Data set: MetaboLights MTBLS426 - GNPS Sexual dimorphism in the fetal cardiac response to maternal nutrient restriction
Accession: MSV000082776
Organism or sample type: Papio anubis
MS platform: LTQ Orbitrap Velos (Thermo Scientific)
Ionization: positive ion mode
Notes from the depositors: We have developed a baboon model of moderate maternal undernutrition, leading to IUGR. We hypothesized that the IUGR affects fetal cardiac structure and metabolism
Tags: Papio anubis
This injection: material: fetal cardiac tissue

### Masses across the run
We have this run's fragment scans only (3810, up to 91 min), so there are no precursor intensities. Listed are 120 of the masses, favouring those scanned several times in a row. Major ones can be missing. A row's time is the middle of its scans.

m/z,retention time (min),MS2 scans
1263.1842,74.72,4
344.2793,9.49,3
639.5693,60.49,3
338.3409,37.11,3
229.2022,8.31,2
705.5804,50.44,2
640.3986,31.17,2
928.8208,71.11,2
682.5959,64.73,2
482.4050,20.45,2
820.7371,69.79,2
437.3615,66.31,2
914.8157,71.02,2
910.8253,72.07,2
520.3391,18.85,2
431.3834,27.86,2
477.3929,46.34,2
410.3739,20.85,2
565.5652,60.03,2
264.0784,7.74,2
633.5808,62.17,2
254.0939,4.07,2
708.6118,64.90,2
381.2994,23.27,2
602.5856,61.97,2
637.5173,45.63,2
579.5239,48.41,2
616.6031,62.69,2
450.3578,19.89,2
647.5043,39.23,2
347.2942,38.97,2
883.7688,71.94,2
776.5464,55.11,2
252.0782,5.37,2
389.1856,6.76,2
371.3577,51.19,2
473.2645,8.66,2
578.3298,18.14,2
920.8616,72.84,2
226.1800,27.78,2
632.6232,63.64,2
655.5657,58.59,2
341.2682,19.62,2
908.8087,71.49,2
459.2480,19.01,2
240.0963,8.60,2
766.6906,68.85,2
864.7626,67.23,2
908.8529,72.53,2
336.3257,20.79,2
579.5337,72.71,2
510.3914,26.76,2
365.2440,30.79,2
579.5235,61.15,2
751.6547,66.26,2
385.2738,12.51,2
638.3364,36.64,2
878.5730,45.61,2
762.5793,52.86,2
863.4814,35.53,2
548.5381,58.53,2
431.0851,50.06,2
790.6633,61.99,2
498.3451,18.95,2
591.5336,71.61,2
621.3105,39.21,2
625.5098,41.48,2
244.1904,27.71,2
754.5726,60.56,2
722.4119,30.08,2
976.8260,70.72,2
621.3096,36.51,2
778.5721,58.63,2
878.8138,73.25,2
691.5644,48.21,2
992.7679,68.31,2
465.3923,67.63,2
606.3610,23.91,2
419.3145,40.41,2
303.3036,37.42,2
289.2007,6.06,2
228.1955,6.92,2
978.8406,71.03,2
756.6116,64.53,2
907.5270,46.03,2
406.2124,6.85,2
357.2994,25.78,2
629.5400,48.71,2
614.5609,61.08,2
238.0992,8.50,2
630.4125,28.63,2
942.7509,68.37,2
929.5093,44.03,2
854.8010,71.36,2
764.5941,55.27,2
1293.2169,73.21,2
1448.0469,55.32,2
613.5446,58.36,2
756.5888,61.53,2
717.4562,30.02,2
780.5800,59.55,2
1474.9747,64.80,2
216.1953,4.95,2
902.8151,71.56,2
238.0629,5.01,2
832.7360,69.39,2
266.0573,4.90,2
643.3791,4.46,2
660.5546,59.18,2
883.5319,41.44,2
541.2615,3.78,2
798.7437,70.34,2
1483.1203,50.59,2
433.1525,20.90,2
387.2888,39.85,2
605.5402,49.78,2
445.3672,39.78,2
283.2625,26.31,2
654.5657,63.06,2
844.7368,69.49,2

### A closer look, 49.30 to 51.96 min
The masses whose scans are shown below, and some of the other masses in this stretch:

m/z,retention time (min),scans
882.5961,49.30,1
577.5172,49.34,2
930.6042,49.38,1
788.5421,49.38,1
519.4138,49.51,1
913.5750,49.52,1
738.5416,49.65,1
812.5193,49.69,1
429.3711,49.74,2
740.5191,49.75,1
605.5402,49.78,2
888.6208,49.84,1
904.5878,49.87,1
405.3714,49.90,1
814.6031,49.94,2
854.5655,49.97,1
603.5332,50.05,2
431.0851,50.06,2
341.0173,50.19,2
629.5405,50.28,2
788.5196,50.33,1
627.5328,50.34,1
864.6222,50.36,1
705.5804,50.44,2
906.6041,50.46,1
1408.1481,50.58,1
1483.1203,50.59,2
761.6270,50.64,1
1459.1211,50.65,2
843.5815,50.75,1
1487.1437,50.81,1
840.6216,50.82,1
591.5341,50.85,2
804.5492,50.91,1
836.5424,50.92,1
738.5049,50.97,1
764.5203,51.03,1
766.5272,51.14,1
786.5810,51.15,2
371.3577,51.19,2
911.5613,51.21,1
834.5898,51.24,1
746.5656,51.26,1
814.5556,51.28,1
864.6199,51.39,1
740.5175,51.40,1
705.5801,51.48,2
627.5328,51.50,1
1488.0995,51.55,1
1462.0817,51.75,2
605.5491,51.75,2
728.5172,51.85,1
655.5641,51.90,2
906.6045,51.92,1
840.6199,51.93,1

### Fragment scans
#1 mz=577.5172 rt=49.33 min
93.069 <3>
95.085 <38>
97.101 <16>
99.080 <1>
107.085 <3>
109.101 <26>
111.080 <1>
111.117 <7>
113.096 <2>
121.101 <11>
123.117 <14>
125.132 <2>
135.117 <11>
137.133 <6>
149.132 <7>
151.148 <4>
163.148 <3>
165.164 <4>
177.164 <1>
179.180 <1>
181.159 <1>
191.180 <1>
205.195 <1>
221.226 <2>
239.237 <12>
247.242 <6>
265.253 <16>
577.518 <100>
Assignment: The ion is C37H69O4+. Estimated probability 1.00. Likely class: Glycerolipids.
Annotated peaks:
  m/z 93.069 C7H9+
  m/z 95.085 C7H11+
  m/z 97.101 C7H13+
  m/z 107.085 C8H11+
  m/z 109.101 C8H13+
  m/z 111.117 C8H15+
  m/z 113.096 C7H13O+
  m/z 121.101 C9H13+
  m/z 123.117 C9H15+
  m/z 125.132 C9H17+
  m/z 135.117 C10H15+
  m/z 137.133 C10H17+
  m/z 149.132 C11H17+
  m/z 151.148 C11H19+
  m/z 163.148 C12H19+
  m/z 165.164 C12H21+
  m/z 221.226 C16H29+
  m/z 239.237 C16H31O+
  m/z 247.242 C18H31+
  m/z 265.253 C18H33O+
  m/z 577.518 C37H69O4+ precursor

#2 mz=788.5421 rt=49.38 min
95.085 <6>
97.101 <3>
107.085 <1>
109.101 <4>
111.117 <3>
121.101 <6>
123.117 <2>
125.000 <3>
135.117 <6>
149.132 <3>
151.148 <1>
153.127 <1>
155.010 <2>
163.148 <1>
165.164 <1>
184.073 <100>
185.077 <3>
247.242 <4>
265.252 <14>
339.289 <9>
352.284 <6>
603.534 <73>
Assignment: Fragments are those of a phosphatidylserine. Mass fits PS 36:2, C42H78NO10P, as [M+H]+.
Annotated peaks:
  m/z 95.085 C7H11+
  m/z 109.101 C8H13+
  m/z 121.101 C9H13+
  m/z 135.117 C10H15+
  m/z 265.252 C18H33O+
  m/z 339.289 C21H39O3+
  m/z 352.284 C21H38NO3+
  m/z 603.534 C39H71O4+

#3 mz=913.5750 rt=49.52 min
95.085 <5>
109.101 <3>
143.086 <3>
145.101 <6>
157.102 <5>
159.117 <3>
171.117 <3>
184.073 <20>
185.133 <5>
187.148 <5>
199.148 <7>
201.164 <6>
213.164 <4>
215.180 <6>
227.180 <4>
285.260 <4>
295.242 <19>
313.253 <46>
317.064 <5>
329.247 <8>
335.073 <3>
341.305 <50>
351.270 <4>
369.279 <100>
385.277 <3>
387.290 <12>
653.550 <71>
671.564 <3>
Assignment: C49H86O13P+; most likely C49H85O13P as [M+H]+. No structure assigned. Estimated probability 0.99. Likely class: Glycerophospholipids.
Annotated peaks:
  m/z 95.085 C7H11+
  m/z 145.101 C11H13+
  m/z 157.102 C12H13+
  m/z 185.133 C14H17+
  m/z 187.148 C14H19+
  m/z 199.148 C15H19+
  m/z 201.164 C15H21+
  m/z 213.164 C16H21+
  m/z 215.180 C16H23+
  m/z 295.242 C22H31+
  m/z 313.253 C22H33O+
  m/z 329.247 C22H33O2+
  m/z 341.305 C21H41O3+
  m/z 369.279 C25H37O2+
  m/z 387.290 C25H39O3+

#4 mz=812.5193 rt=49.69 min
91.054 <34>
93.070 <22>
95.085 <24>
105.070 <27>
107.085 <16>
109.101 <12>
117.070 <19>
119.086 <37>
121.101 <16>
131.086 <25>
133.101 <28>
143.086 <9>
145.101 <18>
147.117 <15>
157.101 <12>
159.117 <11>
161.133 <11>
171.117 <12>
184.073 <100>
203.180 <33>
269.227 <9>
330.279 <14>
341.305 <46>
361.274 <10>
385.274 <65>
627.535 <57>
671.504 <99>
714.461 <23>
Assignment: The ion is C47H75NO8P+. Estimated probability 1.00. Likely class: Glycerophospholipids.
Annotated peaks:
  m/z 91.054 C7H7+
  m/z 93.070 C7H9+
  m/z 95.085 C7H11+
  m/z 105.070 C8H9+
  m/z 107.085 C8H11+
  m/z 109.101 C8H13+
  m/z 117.070 C9H9+
  m/z 119.086 C9H11+
  m/z 121.101 C9H13+
  m/z 131.086 C10H11+
  m/z 133.101 C10H13+
  m/z 143.086 C11H11+
  m/z 145.101 C11H13+
  m/z 147.117 C11H15+
  m/z 157.101 C12H13+
  m/z 159.117 C12H15+
  m/z 161.133 C12H17+
  m/z 171.117 C13H15+
  m/z 184.073 C5H15NO4P+
  m/z 203.180 C15H23+
  m/z 269.227 C20H29+
  m/z 330.279 C22H36NO+
  m/z 341.305 C21H41O3+
  m/z 361.274 C23H37O3+
  m/z 385.274 C25H37O3+
  m/z 627.535 C41H71O4+
  m/z 671.504 C45H67O4+

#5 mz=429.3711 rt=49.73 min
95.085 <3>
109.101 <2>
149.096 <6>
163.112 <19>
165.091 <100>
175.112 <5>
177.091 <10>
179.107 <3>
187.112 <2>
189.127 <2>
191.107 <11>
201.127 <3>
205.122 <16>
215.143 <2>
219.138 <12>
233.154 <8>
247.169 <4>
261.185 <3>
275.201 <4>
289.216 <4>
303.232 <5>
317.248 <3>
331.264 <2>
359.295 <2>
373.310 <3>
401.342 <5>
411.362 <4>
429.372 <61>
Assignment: The ion is C29H49O2+. Estimated probability 0.99.
Annotated peaks:
  m/z 149.096 C10H13O+
  m/z 163.112 C11H15O+
  m/z 165.091 C10H13O2+
  m/z 175.112 C12H15O+
  m/z 177.091 C11H13O2+
  m/z 191.107 C12H15O2+
  m/z 205.122 C13H17O2+
  m/z 219.138 C14H19O2+
  m/z 233.154 C15H21O2+
  m/z 247.169 C16H23O2+
  m/z 275.201 C18H27O2+
  m/z 289.216 C19H29O2+
  m/z 303.232 C20H31O2+
  m/z 401.342 C27H45O2+
  m/z 411.362 C29H47O+
  m/z 429.372 C29H49O2+ precursor

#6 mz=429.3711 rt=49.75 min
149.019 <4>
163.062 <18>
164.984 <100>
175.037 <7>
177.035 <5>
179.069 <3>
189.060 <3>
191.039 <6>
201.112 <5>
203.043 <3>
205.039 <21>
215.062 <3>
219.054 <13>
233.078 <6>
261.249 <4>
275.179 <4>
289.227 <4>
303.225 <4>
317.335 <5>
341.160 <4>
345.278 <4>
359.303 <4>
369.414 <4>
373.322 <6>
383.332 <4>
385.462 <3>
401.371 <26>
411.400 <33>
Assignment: The ion is C29H49O2+. This scan alone may not settle the call. Much of the strong signal is not assigned to this ion.

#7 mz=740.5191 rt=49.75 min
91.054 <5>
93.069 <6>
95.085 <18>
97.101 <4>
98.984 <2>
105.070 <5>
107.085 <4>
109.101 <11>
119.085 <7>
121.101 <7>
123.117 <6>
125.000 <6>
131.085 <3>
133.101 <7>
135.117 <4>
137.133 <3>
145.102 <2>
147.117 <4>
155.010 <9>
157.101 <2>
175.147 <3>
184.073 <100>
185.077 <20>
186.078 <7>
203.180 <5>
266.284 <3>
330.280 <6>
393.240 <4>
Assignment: The ion is C41H75NO8P+. Estimated probability 0.99. Likely class: Glycerophospholipids.
Annotated peaks:
  m/z 91.054 C7H7+
  m/z 93.069 C7H9+
  m/z 95.085 C7H11+
  m/z 105.070 C8H9+
  m/z 107.085 C8H11+
  m/z 109.101 C8H13+
  m/z 119.085 C9H11+
  m/z 121.101 C9H13+
  m/z 123.117 C9H15+
  m/z 125.000 C2H6O4P+
  m/z 133.101 C10H13+
  m/z 135.117 C10H15+
  m/z 155.010 C3H8O5P+
  m/z 184.073 C5H15NO4P+
  m/z 203.180 C15H23+
  m/z 330.280 C22H36NO+

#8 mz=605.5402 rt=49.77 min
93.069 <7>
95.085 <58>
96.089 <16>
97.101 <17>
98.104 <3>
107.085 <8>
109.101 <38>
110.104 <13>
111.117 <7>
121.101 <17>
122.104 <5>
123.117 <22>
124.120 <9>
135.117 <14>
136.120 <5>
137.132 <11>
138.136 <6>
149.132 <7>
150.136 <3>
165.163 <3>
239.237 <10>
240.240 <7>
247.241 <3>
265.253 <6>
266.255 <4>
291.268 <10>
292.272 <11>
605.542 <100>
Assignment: By mass alone: 165.163 C12H21+, 149.132 C11H17+, 137.132 C10H17+, 135.117 C10H15+, 123.117 C9H15+, 121.101 C9H13+, 111.117 C8H15+, 109.101 C8H13+, 107.085 C8H11+, 97.101 C7H13+, 95.085 C7H11+, 93.069 C7H9+. Tentative formulas, best first: C39H74O2P+ 0.78. If right, neutral C39H73O2P, [M+H]+. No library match.

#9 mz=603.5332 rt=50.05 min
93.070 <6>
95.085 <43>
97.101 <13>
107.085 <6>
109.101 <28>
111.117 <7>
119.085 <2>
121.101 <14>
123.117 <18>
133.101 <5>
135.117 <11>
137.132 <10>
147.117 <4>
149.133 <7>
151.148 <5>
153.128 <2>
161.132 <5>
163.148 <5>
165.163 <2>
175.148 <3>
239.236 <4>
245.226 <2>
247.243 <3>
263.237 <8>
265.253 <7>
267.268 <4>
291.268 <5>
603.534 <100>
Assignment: C39H71O4+; most likely C39H72O5 as [M+H-H2O]+. No structure assigned. Estimated probability 0.92. Likely class: Glycerolipids.
Annotated peaks:
  m/z 93.070 C7H9+
  m/z 95.085 C7H11+
  m/z 97.101 C7H13+
  m/z 107.085 C8H11+
  m/z 109.101 C8H13+
  m/z 111.117 C8H15+
  m/z 119.085 C9H11+
  m/z 121.101 C9H13+
  m/z 123.117 C9H15+
  m/z 133.101 C10H13+
  m/z 135.117 C10H15+
  m/z 137.132 C10H17+
  m/z 147.117 C11H15+
  m/z 149.133 C11H17+
  m/z 151.148 C11H19+
  m/z 153.128 C10H17O+
  m/z 161.132 C12H17+
  m/z 163.148 C12H19+
  m/z 165.163 C12H21+
  m/z 175.148 C13H19+
  m/z 239.236 C16H31O+
  m/z 245.226 C18H29+
  m/z 247.243 C18H31+
  m/z 263.237 C18H31O+
  m/z 265.253 C18H33O+
  m/z 267.268 C18H35O+
  m/z 291.268 C20H35O+
  m/z 603.534 C39H71O4+ precursor

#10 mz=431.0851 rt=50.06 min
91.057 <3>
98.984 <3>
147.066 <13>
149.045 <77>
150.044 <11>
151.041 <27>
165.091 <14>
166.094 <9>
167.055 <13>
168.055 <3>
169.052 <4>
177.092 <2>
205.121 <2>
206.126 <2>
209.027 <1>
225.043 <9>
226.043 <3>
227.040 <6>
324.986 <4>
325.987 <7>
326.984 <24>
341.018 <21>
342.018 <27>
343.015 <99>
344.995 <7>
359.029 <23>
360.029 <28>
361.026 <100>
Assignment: Likely metal adduct ion. Estimated probability 0.54.

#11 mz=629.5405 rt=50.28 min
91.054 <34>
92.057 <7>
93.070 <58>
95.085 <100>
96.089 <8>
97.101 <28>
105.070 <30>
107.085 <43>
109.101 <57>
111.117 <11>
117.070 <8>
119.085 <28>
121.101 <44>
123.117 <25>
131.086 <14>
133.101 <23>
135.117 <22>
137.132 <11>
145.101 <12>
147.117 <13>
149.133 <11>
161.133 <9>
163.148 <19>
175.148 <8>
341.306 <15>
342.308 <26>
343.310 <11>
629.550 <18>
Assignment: Best ion formula, uncertain: C41H71O4+.

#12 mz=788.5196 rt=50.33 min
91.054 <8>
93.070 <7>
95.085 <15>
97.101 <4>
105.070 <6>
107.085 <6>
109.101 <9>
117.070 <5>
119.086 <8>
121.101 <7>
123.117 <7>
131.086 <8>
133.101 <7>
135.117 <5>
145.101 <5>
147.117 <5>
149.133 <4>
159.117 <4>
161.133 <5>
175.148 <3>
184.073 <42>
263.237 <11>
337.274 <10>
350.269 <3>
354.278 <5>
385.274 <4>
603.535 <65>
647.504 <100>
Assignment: The ion is C45H75NO8P+. Estimated probability 1.00. Likely class: Glycerophospholipids.
Annotated peaks:
  m/z 91.054 C7H7+
  m/z 93.070 C7H9+
  m/z 95.085 C7H11+
  m/z 105.070 C8H9+
  m/z 107.085 C8H11+
  m/z 109.101 C8H13+
  m/z 117.070 C9H9+
  m/z 119.086 C9H11+
  m/z 121.101 C9H13+
  m/z 123.117 C9H15+
  m/z 131.086 C10H11+
  m/z 133.101 C10H13+
  m/z 135.117 C10H15+
  m/z 145.101 C11H13+
  m/z 147.117 C11H15+
  m/z 161.133 C12H17+
  m/z 184.073 C5H15NO4P+
  m/z 263.237 C18H31O+
  m/z 337.274 C21H37O3+
  m/z 385.274 C25H37O3+
  m/z 603.535 C39H71O4+
  m/z 647.504 C43H67O4+

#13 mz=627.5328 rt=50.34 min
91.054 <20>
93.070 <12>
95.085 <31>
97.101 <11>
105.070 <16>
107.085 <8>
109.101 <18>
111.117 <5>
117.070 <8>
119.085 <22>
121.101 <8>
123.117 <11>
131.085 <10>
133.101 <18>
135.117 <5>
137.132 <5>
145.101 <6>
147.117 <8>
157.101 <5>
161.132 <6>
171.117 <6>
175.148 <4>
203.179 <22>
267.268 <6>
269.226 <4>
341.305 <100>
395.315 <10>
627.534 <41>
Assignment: C41H71O4+; most likely C41H72O5 as [M+H-H2O]+. No structure assigned. Estimated probability 0.95. Likely class: Glycerolipids.
Annotated peaks:
  m/z 91.054 C7H7+
  m/z 93.070 C7H9+
  m/z 95.085 C7H11+
  m/z 97.101 C7H13+
  m/z 105.070 C8H9+
  m/z 107.085 C8H11+
  m/z 109.101 C8H13+
  m/z 111.117 C8H15+
  m/z 117.070 C9H9+
  m/z 119.085 C9H11+
  m/z 121.101 C9H13+
  m/z 123.117 C9H15+
  m/z 131.085 C10H11+
  m/z 133.101 C10H13+
  m/z 135.117 C10H15+
  m/z 137.132 C10H17+
  m/z 145.101 C11H13+
  m/z 147.117 C11H15+
  m/z 157.101 C12H13+
  m/z 161.132 C12H17+
  m/z 171.117 C13H15+
  m/z 175.148 C13H19+
  m/z 203.179 C15H23+
  m/z 267.268 C18H35O+
  m/z 269.226 C20H29+
  m/z 341.305 C21H41O3+
  m/z 395.315 C24H43O4+
  m/z 627.534 C41H71O4+ precursor

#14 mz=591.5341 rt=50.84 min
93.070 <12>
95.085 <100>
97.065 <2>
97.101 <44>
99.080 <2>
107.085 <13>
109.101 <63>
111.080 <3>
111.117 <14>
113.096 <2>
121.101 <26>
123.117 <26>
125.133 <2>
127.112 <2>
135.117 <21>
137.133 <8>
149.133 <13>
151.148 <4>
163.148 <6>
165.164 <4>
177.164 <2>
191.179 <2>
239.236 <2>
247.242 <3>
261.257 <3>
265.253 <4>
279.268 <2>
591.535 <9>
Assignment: C38H71O4+; most likely C38H72O5 as [M+H-H2O]+. No structure assigned. Estimated probability 0.94. Likely class: Glycerolipids.
Annotated peaks:
  m/z 93.070 C7H9+
  m/z 95.085 C7H11+
  m/z 97.101 C7H13+
  m/z 107.085 C8H11+
  m/z 109.101 C8H13+
  m/z 111.117 C8H15+
  m/z 121.101 C9H13+
  m/z 123.117 C9H15+
  m/z 135.117 C10H15+
  m/z 137.133 C10H17+
  m/z 149.133 C11H17+
  m/z 163.148 C12H19+
  m/z 591.535 C38H71O4+ precursor

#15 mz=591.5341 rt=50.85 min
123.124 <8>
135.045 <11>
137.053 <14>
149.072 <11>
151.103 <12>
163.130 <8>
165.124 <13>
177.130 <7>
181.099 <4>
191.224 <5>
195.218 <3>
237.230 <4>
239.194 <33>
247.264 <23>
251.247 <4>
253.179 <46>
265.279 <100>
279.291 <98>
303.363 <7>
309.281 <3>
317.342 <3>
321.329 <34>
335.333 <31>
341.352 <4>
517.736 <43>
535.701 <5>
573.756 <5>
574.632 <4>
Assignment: The ion is C38H71O4+. This scan alone may not settle the call. Much of the strong signal is not assigned to this ion.

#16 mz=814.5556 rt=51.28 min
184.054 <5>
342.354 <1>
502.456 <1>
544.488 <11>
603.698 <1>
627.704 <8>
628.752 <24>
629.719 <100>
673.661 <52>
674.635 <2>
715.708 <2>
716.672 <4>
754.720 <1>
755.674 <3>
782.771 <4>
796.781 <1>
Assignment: Best ion formula, uncertain: C42H82NNaO10P+. Much of the strong signal is not assigned to this ion.

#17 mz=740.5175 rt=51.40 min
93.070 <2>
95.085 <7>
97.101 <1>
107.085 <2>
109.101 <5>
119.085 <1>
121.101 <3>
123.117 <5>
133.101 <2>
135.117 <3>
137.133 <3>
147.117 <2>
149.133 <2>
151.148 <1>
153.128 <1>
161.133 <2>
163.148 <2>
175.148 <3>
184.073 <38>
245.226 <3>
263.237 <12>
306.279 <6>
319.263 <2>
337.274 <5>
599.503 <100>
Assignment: The ion is C41H75NO8P+. Estimated probability 1.00.
Annotated peaks:
  m/z 95.085 C7H11+
  m/z 109.101 C8H13+
  m/z 123.117 C9H15+
  m/z 184.073 C5H15NO4P+
  m/z 263.237 C18H31O+
  m/z 306.279 C20H36NO+
  m/z 337.274 C21H37O3+
  m/z 599.503 C39H67O4+

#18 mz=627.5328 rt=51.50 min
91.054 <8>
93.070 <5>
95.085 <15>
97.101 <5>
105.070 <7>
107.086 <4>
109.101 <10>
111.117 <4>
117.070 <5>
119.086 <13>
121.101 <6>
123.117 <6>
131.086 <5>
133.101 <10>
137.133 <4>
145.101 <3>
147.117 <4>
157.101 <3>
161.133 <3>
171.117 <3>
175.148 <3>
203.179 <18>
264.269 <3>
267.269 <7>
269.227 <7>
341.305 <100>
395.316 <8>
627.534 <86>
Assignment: C41H71O4+; most likely C41H72O5 as [M+H-H2O]+. No structure assigned. Estimated probability 0.95. Likely class: Glycerolipids.
Annotated peaks:
  m/z 91.054 C7H7+
  m/z 93.070 C7H9+
  m/z 95.085 C7H11+
  m/z 97.101 C7H13+
  m/z 105.070 C8H9+
  m/z 107.086 C8H11+
  m/z 109.101 C8H13+
  m/z 111.117 C8H15+
  m/z 117.070 C9H9+
  m/z 119.086 C9H11+
  m/z 121.101 C9H13+
  m/z 123.117 C9H15+
  m/z 131.086 C10H11+
  m/z 133.101 C10H13+
  m/z 147.117 C11H15+
  m/z 203.179 C15H23+
  m/z 267.269 C18H35O+
  m/z 269.227 C20H29+
  m/z 341.305 C21H41O3+
  m/z 395.316 C24H43O4+
  m/z 627.534 C41H71O4+ precursor

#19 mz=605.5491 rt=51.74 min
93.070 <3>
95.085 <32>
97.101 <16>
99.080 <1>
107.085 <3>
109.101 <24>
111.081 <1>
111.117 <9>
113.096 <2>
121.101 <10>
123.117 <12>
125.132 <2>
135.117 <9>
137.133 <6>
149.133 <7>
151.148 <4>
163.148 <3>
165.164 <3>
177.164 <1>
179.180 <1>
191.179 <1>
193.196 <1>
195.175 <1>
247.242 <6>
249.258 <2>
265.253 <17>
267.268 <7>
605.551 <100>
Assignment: C39H73O4+; most likely C39H74O5 as [M+H-H2O]+. No structure assigned. Estimated probability 0.95.
Annotated peaks:
  m/z 93.070 C7H9+
  m/z 95.085 C7H11+
  m/z 97.101 C7H13+
  m/z 107.085 C8H11+
  m/z 109.101 C8H13+
  m/z 111.117 C8H15+
  m/z 113.096 C7H13O+
  m/z 121.101 C9H13+
  m/z 123.117 C9H15+
  m/z 125.132 C9H17+
  m/z 135.117 C10H15+
  m/z 137.133 C10H17+
  m/z 149.133 C11H17+
  m/z 151.148 C11H19+
  m/z 163.148 C12H19+
  m/z 165.164 C12H21+
  m/z 177.164 C13H21+
  m/z 247.242 C18H31+
  m/z 249.258 C18H33+
  m/z 265.253 C18H33O+
  m/z 267.268 C18H35O+
  m/z 605.551 C39H73O4+ precursor

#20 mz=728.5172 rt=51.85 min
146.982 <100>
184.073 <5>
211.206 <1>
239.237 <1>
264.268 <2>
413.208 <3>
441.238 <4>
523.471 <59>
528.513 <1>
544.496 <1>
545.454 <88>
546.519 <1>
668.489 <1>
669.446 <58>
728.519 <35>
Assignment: C38H76NNaO8P+; most likely C38H76NO8P as [M+Na]+. No structure assigned. Estimated probability 0.90.
Annotated peaks:
  m/z 146.982 C2H5NaO4P+
  m/z 669.446 C35H67NaO8P+
  m/z 728.519 C38H76NNaO8P+ precursor

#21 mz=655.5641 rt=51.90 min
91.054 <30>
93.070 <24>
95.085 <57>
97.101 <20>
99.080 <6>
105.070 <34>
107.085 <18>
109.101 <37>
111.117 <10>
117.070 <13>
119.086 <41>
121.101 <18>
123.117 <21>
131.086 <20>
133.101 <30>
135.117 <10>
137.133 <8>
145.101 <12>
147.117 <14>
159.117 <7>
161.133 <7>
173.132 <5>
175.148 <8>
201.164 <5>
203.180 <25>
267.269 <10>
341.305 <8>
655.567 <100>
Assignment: C43H75O4+; most likely C43H76O5 as [M+H-H2O]+. No structure assigned. Estimated probability 0.97.
Annotated peaks:
  m/z 91.054 C7H7+
  m/z 93.070 C7H9+
  m/z 95.085 C7H11+
  m/z 97.101 C7H13+
  m/z 99.080 C6H11O+
  m/z 105.070 C8H9+
  m/z 107.085 C8H11+
  m/z 109.101 C8H13+
  m/z 111.117 C8H15+
  m/z 117.070 C9H9+
  m/z 119.086 C9H11+
  m/z 121.101 C9H13+
  m/z 123.117 C9H15+
  m/z 131.086 C10H11+
  m/z 133.101 C10H13+
  m/z 135.117 C10H15+
  m/z 137.133 C10H17+
  m/z 145.101 C11H13+
  m/z 147.117 C11H15+
  m/z 159.117 C12H15+
  m/z 161.133 C12H17+
  m/z 173.132 C13H17+
  m/z 175.148 C13H19+
  m/z 201.164 C15H21+
  m/z 203.180 C15H23+
  m/z 267.269 C18H35O+
  m/z 341.305 C21H41O3+
  m/z 655.567 C43H75O4+ precursor

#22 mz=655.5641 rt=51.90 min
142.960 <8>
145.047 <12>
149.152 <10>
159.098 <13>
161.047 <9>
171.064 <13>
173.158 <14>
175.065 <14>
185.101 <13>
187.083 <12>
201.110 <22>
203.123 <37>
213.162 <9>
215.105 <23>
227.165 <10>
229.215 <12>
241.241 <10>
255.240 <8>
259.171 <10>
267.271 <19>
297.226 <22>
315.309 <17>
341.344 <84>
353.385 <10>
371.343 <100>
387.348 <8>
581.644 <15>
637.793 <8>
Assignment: The ion is C43H75O4+. This scan alone may not settle the call. Much of the strong signal is not assigned to this ion.

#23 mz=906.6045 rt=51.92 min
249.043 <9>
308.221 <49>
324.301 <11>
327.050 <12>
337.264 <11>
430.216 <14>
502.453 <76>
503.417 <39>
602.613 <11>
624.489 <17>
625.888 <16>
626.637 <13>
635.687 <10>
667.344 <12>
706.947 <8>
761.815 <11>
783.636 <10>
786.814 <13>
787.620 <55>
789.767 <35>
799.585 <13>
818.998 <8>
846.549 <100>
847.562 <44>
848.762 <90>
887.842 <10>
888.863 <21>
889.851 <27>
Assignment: Best ion formula, uncertain: C47H89NO13P+. Estimated probability 0.51.
Annotated peaks:
  m/z 308.221 C18H30NO3+
  m/z 327.050 C17H11O7+
  m/z 624.489 C37H69O5P+•
  m/z 667.344 C31H56O13P+
  m/z 783.636 C46H87O9+
  m/z 787.620 C45H88O8P+
  m/z 799.585 C45H84O9P+
  m/z 846.549 C44H81NO12P+

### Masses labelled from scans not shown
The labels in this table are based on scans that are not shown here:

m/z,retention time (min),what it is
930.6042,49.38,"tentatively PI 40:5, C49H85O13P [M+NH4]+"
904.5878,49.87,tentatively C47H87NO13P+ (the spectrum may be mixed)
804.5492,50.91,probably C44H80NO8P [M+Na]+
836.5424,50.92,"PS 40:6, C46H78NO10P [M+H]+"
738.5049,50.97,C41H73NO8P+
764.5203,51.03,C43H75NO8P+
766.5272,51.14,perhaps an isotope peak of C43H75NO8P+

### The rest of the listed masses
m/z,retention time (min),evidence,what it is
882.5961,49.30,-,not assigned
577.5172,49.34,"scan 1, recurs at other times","C37H69O4+ (perhaps background, or a peak's tail)"
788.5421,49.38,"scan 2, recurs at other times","PS 36:2, C42H78NO10P [M+H]+ (perhaps background, or a peak's tail)"
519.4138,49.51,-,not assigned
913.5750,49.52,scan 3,probably C49H85O13P [M+H]+
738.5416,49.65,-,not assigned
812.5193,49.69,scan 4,C47H75NO8P+
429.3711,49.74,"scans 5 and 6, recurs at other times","C29H49O2+ (perhaps background, or a peak's tail)"
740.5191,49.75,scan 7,C41H75NO8P+
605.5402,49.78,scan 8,not assigned
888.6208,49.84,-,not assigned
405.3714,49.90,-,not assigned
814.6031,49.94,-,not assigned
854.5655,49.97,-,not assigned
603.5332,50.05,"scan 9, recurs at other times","probably C39H72O5 [M+H-H2O]+ (perhaps background, or a peak's tail)"
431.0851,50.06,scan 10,probably a metal adduct ion
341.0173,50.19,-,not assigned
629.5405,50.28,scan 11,perhaps an isotope peak of C41H71O4+
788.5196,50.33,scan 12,C45H75NO8P+
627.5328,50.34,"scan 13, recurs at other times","probably C41H72O5 [M+H-H2O]+ (perhaps background, or a peak's tail)"
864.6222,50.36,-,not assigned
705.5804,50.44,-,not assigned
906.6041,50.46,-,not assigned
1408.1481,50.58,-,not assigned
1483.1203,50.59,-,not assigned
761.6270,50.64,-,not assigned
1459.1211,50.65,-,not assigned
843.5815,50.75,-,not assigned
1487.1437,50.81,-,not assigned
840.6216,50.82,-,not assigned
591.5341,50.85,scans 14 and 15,probably C38H72O5 [M+H-H2O]+
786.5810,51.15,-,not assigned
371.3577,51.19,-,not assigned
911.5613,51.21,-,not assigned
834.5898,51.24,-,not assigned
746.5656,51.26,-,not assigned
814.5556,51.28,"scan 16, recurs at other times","tentatively C42H82NNaO10P+ (the spectrum may be mixed) (perhaps background, or a peak's tail)"
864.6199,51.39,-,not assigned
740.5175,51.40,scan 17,C41H75NO8P+
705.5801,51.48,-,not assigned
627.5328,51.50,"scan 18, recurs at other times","probably C41H72O5 [M+H-H2O]+ (perhaps background, or a peak's tail)"
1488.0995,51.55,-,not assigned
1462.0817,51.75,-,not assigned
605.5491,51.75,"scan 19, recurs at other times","probably C39H74O5 [M+H-H2O]+ (perhaps background, or a peak's tail)"
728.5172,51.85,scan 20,probably C38H76NO8P [M+Na]+
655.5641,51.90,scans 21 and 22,probably C43H76O5 [M+H-H2O]+
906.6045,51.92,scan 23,tentatively C47H89NO13P+
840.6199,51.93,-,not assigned